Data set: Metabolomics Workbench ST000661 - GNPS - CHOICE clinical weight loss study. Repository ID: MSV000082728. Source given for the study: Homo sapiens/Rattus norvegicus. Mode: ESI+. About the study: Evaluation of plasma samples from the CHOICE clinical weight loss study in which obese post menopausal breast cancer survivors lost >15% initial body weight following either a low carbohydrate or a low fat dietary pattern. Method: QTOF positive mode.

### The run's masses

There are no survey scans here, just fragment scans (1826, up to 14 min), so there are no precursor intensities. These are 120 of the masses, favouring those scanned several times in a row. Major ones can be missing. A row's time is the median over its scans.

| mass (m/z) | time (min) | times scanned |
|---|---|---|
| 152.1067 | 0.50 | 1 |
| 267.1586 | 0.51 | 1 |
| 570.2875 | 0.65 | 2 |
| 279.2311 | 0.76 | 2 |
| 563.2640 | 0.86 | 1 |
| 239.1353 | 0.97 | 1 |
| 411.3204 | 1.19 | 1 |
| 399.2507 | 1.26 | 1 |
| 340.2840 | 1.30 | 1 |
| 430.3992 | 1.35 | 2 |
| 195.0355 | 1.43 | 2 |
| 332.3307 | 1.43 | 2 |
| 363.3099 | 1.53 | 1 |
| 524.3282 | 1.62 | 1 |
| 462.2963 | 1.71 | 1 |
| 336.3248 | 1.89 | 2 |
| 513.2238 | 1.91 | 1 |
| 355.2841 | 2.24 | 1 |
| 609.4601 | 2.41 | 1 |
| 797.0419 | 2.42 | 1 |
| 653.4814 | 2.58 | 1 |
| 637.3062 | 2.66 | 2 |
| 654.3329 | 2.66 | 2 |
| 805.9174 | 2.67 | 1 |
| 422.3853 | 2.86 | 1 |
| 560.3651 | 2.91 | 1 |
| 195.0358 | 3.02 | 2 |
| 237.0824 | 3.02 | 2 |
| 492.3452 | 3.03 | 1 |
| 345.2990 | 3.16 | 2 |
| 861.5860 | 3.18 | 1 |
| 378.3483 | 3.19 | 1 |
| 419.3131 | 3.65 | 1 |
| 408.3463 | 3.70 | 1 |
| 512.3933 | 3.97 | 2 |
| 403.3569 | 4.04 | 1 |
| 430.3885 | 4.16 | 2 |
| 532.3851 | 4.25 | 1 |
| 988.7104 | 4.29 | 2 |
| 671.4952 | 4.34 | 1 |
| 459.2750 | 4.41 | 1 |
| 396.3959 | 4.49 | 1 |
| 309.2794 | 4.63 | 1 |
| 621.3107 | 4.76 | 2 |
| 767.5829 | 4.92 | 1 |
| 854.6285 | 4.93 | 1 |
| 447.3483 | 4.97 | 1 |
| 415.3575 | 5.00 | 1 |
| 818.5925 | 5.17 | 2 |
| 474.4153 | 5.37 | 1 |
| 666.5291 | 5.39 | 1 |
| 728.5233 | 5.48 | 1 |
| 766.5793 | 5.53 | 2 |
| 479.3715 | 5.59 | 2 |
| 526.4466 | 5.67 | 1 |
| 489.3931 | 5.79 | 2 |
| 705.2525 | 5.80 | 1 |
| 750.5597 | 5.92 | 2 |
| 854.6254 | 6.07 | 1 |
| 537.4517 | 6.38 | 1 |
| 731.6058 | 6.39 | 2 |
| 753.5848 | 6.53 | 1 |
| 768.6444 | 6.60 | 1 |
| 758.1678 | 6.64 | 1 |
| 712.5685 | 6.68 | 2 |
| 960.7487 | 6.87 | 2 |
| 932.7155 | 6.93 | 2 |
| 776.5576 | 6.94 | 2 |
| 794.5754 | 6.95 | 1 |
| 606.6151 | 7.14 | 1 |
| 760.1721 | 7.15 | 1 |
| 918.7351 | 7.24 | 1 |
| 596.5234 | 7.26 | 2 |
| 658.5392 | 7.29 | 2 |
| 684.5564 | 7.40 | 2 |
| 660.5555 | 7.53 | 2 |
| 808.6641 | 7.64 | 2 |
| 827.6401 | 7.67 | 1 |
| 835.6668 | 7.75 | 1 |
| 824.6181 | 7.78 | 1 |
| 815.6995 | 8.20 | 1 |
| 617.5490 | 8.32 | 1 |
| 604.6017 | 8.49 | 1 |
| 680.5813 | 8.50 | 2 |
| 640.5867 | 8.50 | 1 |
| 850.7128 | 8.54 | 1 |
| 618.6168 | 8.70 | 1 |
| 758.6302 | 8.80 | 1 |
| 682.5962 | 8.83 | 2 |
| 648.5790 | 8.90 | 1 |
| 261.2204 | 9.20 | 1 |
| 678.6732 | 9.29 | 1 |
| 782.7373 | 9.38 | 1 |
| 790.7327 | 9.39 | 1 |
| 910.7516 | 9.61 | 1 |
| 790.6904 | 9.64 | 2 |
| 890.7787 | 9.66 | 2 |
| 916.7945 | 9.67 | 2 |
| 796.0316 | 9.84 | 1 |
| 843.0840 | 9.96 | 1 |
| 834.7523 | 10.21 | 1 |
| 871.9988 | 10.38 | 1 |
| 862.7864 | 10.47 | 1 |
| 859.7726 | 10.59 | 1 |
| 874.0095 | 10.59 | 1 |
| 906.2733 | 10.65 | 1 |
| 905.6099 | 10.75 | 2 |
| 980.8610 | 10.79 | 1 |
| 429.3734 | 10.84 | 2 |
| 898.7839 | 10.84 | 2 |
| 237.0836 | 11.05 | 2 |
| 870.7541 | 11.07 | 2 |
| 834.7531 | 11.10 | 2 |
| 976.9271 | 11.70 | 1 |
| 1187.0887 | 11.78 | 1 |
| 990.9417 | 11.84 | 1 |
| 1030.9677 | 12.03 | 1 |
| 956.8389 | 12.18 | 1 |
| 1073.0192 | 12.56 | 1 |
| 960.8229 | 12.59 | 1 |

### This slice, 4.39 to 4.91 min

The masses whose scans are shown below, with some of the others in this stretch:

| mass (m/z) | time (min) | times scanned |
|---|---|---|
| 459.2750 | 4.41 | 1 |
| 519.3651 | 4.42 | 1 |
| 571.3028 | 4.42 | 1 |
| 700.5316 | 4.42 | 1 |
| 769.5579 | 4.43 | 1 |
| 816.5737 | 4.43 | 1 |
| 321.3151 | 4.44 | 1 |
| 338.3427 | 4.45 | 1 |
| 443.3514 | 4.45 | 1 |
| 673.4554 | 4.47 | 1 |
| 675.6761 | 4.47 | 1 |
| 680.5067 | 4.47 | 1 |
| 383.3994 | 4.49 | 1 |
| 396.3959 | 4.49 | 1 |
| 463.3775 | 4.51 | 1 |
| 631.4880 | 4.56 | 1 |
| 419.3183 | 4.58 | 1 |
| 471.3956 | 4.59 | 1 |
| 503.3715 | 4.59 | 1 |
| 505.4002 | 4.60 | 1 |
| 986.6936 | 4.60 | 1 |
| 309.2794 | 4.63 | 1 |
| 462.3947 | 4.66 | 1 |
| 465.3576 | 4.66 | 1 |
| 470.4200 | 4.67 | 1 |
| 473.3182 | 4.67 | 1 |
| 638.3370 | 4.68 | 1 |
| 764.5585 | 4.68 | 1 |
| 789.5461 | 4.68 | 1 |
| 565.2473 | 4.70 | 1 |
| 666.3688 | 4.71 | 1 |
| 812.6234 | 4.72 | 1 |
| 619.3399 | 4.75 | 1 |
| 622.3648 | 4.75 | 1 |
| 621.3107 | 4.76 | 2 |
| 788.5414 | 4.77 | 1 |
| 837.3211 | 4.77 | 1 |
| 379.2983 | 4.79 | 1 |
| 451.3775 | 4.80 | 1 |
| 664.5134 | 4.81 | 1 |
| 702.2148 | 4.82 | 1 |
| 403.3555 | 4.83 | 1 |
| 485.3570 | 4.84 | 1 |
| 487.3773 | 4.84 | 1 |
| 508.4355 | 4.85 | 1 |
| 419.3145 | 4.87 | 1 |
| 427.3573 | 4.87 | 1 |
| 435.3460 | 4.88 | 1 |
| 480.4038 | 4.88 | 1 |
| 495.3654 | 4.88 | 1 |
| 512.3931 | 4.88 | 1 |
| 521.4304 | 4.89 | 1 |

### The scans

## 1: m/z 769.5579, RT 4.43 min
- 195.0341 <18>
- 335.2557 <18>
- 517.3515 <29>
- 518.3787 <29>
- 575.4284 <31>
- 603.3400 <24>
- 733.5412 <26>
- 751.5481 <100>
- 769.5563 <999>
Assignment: Losses from the precursor: H2O to 751.5481, 2 H2O to 733.5412. No confident formula. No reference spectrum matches.

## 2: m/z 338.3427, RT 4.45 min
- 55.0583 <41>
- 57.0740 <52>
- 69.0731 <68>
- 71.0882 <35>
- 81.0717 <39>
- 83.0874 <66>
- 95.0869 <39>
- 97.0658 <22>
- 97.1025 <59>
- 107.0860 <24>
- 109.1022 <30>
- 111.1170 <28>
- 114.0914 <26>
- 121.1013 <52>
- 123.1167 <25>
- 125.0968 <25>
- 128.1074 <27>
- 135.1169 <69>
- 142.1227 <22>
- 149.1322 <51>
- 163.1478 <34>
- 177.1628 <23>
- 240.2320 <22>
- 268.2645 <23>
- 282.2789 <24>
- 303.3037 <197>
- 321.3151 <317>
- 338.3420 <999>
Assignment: Ion formula C22H44NO+; adduct and structure open. Class: Fatty Acyls.
Peak assignments: 97.0658 = C6H9O+ | 107.0860 = C8H11+ | 109.1022 = C8H13+ | 111.1170 = C8H15+ | 114.0914 = C6H12NO+ | 121.1013 = C9H13+ | 123.1167 = C9H15+ | 125.0968 = C8H13O+ | 128.1074 = C7H14NO+ | 135.1169 = C10H15+ | 142.1227 = C8H16NO+ | 149.1322 = C11H17+ | 163.1478 = C12H19+ | 177.1628 = C13H21+ | 240.2320 = C15H30NO+ (loss of C7H14) | 268.2645 = C17H34NO+ (loss of C5H10) | 282.2789 = C18H36NO+ (loss of C4H8) | 303.3037 = C22H39+ (loss of H2O + NH3) | 321.3151 = C22H41O+ (loss of NH3) | 338.3420 = C22H44NO+ (precursor)

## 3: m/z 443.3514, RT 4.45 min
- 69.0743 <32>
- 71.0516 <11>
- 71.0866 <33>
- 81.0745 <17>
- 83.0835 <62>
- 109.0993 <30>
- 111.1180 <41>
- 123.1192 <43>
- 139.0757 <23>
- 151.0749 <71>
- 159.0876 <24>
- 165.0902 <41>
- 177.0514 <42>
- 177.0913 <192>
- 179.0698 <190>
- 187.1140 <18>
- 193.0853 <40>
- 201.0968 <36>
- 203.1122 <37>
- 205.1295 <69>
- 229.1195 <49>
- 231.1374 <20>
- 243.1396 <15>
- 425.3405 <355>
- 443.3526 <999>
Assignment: Ion formula C29H47O3+; adduct and structure open.
Peak assignments: 139.0757 = C8H11O2+ | 151.0749 = C9H11O2+ | 165.0902 = C10H13O2+ | 177.0913 = C11H13O2+ | 179.0698 = C10H11O3+ | 193.0853 = C11H13O3+ | 231.1374 = C15H19O2+ | 243.1396 = C16H19O2+ | 425.3405 = C29H45O2+ (loss of H2O) | 443.3526 = C29H47O3+ (precursor)

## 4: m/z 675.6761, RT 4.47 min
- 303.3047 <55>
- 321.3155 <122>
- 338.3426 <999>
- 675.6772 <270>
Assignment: Ion formula C44H87N2O2+; adduct and structure open. Class: Fatty Acyls.
Peak assignments: 303.3047 = C22H39+ | 321.3155 = C22H41O+ | 338.3426 = C22H44NO+ | 675.6772 = C44H87N2O2+ (precursor)

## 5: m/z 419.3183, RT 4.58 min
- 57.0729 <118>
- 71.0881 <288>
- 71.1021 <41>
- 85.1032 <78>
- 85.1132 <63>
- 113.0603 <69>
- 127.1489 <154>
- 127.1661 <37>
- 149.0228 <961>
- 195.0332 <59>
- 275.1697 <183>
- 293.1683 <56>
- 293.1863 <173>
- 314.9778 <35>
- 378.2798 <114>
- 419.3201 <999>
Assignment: Low-mass fragments fit 127.1489 C9H19+, 113.0603 C6H9O2+. Formula candidates: C23H47O4S+, score 0.09. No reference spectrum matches.

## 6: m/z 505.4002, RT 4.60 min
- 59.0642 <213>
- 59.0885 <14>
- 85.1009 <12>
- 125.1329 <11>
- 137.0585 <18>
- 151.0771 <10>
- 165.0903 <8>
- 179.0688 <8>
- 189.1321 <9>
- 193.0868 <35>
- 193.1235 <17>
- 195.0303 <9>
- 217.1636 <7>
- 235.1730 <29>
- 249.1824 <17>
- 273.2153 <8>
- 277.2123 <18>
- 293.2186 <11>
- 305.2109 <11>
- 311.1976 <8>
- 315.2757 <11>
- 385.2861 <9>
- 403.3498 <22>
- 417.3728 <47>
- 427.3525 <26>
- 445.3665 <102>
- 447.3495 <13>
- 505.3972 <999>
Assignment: Losses from the precursor: C6H6 to 427.3525. Low-mass fragments fit 85.1009 C6H13+. No confident formula. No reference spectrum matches.

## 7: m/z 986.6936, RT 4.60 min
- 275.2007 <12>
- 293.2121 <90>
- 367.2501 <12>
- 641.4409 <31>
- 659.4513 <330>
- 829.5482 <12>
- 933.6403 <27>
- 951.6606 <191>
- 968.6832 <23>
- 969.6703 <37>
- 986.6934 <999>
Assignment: Losses from the precursor: NH3 to 969.6703, H2O + NH3 to 951.6606. No confident formula. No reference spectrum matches.

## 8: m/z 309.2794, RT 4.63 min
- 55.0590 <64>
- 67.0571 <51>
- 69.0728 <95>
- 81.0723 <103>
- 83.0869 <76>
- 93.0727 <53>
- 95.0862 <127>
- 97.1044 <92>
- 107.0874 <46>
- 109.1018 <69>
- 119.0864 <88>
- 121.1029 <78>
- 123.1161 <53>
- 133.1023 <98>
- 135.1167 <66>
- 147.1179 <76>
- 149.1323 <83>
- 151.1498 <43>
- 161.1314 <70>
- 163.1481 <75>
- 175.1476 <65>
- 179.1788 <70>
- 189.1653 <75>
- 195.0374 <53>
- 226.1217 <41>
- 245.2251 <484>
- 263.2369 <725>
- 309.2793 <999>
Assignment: C20H37O2+; most likely C20H36O2 as [M+H]+. No structure assigned. Class: Fatty Acyls.
Peak assignments: 95.0862 = C7H11+ | 109.1018 = C8H13+ | 119.0864 = C9H11+ | 123.1161 = C9H15+ | 133.1023 = C10H13+ | 135.1167 = C10H15+ | 147.1179 = C11H15+ | 149.1323 = C11H17+ | 163.1481 = C12H19+ | 179.1788 = C13H23+ | 245.2251 = C18H29+ | 263.2369 = C18H31O+ (loss of C2H6O) | 309.2793 = C20H37O2+ (precursor)

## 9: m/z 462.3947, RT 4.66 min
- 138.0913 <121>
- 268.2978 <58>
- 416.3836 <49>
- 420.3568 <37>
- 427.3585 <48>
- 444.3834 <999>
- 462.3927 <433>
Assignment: Ion formula C29H52NO3+; adduct and structure open.
Peak assignments: 138.0913 = C8H12NO+ | 427.3585 = C29H47O2+ (loss of H2O + NH3) | 444.3834 = C29H50NO2+ (loss of H2O) | 462.3927 = C29H52NO3+ (precursor)

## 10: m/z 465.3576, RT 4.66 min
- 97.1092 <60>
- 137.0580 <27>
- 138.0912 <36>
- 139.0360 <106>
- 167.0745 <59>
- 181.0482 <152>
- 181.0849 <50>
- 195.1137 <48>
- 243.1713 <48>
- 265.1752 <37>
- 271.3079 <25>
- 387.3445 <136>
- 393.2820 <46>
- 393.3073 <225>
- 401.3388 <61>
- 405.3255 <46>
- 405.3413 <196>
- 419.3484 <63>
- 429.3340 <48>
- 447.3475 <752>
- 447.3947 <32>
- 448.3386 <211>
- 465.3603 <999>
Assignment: Tentative composition C28H49O5+.

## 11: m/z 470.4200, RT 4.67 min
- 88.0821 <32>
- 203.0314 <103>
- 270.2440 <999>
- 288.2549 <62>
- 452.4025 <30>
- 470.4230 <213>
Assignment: C28H56NO4+; most likely C28H55NO4 as [M+H]+. No structure assigned. Class: Fatty Acyls.
Peak assignments: 270.2440 = C16H32NO2+ | 288.2549 = C16H34NO3+ | 470.4230 = C28H56NO4+ (precursor)
Candidates for C28H55NO4 [M+H]+, with the chance of each: 2-[dodecanoyl(2-hydroxyethyl)amino]ethyl dodecanoate, CCCCCCCCCCCC(=O)OCCN(CCO)C(=O)CCCCCCCCCCC: 0.43 | 2-(2-dodecanoyloxyethylamino)ethyl dodecanoate, CCCCCCCCCCCC(=O)OCCNCCOC(=O)CCCCCCCCCCC: 0.08 | something else: 0.49

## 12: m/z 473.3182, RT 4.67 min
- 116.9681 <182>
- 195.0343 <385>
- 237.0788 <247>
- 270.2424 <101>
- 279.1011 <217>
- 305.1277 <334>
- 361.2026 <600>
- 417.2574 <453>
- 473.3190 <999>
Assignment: Tentative composition C29H46O3P+. Another ion of the same compound would help confirm this.

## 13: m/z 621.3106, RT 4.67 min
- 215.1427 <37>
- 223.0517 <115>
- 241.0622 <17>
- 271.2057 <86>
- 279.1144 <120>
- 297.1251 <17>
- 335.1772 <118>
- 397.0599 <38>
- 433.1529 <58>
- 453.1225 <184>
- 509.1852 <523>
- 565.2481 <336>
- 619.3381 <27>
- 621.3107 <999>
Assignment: C33H51O7P2+; most likely C33H50O7P2 as [M+H]+. No structure assigned. Class: Benzene and substituted derivatives.
Peak assignments: 215.1427 = C15H19O+ | 223.0517 = C11H12O3P+ | 271.2057 = C19H27O+ | 279.1144 = C15H20O3P+ | 335.1772 = C19H28O3P+ | 397.0599 = C17H19O7P2+ | 433.1529 = C19H31O7P2+ | 453.1225 = C21H27O7P2+ | 509.1852 = C25H35O7P2+ | 565.2481 = C29H43O7P2+ (loss of C4H8) | 621.3107 = C33H51O7P2+ (precursor)

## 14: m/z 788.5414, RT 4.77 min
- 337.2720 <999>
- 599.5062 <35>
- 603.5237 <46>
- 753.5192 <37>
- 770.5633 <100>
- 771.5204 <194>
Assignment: C42H79NO10P+; most likely C42H75O10P as [M+NH4]+. No structure assigned. Class: Glycerophospholipids.
Peak assignments: 337.2720 = C21H37O3+ | 771.5204 = C42H76O10P+ (loss of NH3)

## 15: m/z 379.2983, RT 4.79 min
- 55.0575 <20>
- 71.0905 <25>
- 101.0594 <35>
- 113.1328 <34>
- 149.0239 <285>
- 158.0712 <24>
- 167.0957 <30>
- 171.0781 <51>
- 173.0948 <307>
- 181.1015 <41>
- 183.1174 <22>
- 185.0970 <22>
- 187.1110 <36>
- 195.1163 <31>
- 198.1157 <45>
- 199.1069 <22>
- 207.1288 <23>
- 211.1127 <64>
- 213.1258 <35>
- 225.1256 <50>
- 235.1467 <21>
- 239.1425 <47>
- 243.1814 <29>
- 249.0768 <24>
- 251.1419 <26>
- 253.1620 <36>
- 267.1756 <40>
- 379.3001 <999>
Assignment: Low-mass fragments fit 158.0712 C9H8N3+, 113.1328 C8H17+. No confident formula. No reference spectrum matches.

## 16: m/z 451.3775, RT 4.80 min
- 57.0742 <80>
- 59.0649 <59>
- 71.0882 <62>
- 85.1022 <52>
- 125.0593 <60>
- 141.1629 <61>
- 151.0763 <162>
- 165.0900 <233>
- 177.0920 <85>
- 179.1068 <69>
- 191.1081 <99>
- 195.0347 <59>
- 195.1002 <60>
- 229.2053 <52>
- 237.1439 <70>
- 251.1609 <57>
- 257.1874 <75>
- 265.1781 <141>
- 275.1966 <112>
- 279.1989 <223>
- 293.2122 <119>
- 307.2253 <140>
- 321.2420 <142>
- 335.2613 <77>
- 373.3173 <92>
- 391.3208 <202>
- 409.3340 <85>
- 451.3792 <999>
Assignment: Low-mass fragments fit 151.0763 C9H11O2+, 141.1629 C10H21+, 85.1022 C6H13+. No confident formula. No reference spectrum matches.

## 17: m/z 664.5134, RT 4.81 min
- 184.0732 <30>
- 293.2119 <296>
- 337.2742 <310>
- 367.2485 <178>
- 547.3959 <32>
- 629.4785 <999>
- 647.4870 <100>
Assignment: Losses from the precursor: NH3 to 647.4870, H2O + NH3 to 629.4785. Formula candidates: C39H70NO7+, score 0.81. If C39H70NO7+: fragment formulas: 647.4870 C39H67O7+, 629.4785 C39H65O6+, 367.2485 C21H35O5+, 337.2742 C21H37O3+, 293.2119 C18H29O3+. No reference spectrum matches.

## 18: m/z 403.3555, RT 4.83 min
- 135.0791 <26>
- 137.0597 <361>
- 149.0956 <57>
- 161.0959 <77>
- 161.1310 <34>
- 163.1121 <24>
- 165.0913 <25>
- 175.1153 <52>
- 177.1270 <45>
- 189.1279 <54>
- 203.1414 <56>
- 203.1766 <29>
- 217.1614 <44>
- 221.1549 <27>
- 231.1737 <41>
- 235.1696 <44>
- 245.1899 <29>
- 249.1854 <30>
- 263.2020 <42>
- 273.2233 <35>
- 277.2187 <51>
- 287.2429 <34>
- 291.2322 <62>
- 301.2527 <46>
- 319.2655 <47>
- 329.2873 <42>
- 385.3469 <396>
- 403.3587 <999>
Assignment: Ion formula C27H47O2+; adduct and structure open.
Peak assignments: 137.0597 = C8H9O2+ | 149.0956 = C10H13O+ | 161.0959 = C11H13O+ | 163.1121 = C11H15O+ | 165.0913 = C10H13O2+ | 177.1270 = C12H17O+ | 189.1279 = C13H17O+ | 221.1549 = C14H21O2+ | 231.1737 = C16H23O+ | 235.1696 = C15H23O2+ | 245.1899 = C17H25O+ | 249.1854 = C16H25O2+ | 263.2020 = C17H27O2+ | 291.2322 = C19H31O2+ | 301.2527 = C21H33O+ | 385.3469 = C27H45O+ (loss of H2O) | 403.3587 = C27H47O2+ (precursor)

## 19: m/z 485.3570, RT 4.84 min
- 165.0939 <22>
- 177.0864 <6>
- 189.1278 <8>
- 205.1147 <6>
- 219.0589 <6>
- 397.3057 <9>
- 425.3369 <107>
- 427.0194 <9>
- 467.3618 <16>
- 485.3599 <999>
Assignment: Tentative composition C29H50NaO4+. Another ion of the same compound would help confirm this.
Peak assignments: 189.1278 = C13H17O+ | 397.3057 = C25H42NaO2+ (loss of C4H8O2) | 425.3369 = C27H46NaO2+ (loss of C2H4O2) | 485.3599 = C29H50NaO4+ (precursor)

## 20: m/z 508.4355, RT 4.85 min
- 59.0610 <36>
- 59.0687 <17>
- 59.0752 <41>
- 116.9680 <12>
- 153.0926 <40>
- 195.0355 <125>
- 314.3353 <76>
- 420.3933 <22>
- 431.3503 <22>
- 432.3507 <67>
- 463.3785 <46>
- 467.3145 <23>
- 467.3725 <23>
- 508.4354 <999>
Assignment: Losses from the precursor: C2H7N to 463.3785. Low-mass fragments fit 59.0610 C2H7N2+. No confident formula. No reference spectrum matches.

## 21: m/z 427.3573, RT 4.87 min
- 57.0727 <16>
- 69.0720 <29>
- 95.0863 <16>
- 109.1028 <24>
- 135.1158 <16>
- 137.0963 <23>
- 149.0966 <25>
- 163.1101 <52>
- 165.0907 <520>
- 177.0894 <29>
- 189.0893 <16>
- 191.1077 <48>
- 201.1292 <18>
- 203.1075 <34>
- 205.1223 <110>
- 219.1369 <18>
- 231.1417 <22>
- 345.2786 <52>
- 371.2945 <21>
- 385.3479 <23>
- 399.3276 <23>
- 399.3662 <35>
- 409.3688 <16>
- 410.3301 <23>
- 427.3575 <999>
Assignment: Ion formula C29H47O2+; adduct and structure open. Class: Prenol lipids.
Peak assignments: 137.0963 = C9H13O+ | 149.0966 = C10H13O+ | 165.0907 = C10H13O2+ | 191.1077 = C12H15O2+ | 203.1075 = C13H15O2+ | 205.1223 = C13H17O2+ | 345.2786 = C23H37O2+ (loss of C6H10) | 371.2945 = C25H39O2+ (loss of C4H8) | 385.3479 = C27H45O+ (loss of C2H2O) | 399.3276 = C27H43O2+ (loss of C2H4) | 427.3575 = C29H47O2+ (precursor)
Candidates for C29H46O2 [M+H]+, with the chance of each: CC(C)=CCCC(C)=CCCC(C)CCCC1(C)CCc2c(C)c(O)c(C)c(C)c2O1: 0.24 | C=CC(C(C)CCC=C(C)CCCC(C)C)C1(C)CCc2c(C)c(O)c(C)c(C)c2O1: 0.05 | CC(C)=CCCC(C)=CCCC(C)=CCCC(C)CCc1c(C)c(O)c(C)c(C)c1O: 0.03 | something else: 0.68

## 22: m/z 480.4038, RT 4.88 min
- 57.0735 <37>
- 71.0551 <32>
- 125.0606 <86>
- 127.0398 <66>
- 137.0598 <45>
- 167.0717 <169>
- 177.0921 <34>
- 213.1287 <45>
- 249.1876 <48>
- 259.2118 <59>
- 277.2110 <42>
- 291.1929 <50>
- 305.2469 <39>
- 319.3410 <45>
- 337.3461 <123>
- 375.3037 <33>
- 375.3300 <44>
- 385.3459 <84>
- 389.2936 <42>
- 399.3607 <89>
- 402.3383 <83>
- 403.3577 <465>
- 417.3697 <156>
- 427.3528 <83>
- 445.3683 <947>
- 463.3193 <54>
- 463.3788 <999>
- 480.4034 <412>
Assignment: Ion formula C29H54NO4+; adduct and structure open.
Peak assignments: 125.0606 = C7H9O2+ | 127.0398 = C6H7O3+ | 137.0598 = C8H9O2+ | 213.1287 = C15H17O+ | 337.3461 = C23H45O+ | 385.3459 = C27H45O+ | 399.3607 = C28H47O+ | 402.3383 = C26H44NO2+ | 403.3577 = C27H47O2+ (loss of C2H7NO2) | 445.3683 = C29H49O3+ (loss of H2O + NH3) | 463.3788 = C29H51O4+ (loss of NH3) | 480.4034 = C29H54NO4+ (precursor)

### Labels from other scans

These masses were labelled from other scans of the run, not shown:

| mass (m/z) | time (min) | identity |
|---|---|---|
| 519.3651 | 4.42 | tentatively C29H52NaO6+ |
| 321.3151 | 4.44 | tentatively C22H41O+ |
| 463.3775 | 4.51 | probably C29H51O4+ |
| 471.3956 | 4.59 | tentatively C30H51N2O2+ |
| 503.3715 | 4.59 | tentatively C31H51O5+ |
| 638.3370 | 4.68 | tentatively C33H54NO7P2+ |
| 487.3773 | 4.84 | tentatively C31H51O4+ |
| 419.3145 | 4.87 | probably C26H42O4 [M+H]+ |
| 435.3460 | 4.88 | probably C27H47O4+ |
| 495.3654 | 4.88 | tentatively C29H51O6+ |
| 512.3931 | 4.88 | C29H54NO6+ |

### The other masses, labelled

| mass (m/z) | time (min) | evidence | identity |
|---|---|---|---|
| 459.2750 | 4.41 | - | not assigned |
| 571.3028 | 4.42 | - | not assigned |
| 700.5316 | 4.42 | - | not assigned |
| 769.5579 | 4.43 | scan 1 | not assigned |
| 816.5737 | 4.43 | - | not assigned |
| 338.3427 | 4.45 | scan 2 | C22H44NO+ |
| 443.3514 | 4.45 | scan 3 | C29H47O3+ |
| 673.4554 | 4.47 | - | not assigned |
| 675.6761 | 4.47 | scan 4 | C44H87N2O2+ |
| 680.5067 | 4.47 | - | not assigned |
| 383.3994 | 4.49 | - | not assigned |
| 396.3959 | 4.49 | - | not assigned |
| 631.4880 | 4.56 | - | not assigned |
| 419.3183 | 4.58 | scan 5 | not assigned |
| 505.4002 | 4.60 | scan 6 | not assigned |
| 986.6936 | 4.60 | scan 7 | not assigned |
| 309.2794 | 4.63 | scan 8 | probably C20H36O2 [M+H]+ |
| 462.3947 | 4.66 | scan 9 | C29H52NO3+ |
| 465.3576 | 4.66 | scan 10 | tentatively C28H49O5+ |
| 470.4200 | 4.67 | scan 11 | probably C28H55NO4 [M+H]+ |
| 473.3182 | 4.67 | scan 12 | tentatively C29H46O3P+ |
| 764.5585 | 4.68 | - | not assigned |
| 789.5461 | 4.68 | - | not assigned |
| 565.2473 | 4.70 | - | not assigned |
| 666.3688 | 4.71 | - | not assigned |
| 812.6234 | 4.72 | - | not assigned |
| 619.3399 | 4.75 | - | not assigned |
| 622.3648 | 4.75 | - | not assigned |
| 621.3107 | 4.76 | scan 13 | probably C33H50O7P2 [M+H]+ |
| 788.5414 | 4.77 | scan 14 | probably C42H75O10P [M+NH4]+ |
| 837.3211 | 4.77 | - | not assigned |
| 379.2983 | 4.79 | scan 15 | not assigned |
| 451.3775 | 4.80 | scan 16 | not assigned |
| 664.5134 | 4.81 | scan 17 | not assigned |
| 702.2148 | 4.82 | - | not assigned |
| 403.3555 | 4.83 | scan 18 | C27H47O2+ |
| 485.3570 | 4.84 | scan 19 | tentatively C29H50NaO4+ |
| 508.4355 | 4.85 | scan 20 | not assigned |
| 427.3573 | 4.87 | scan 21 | C29H47O2+ |
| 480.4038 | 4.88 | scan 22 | C29H54NO4+ |
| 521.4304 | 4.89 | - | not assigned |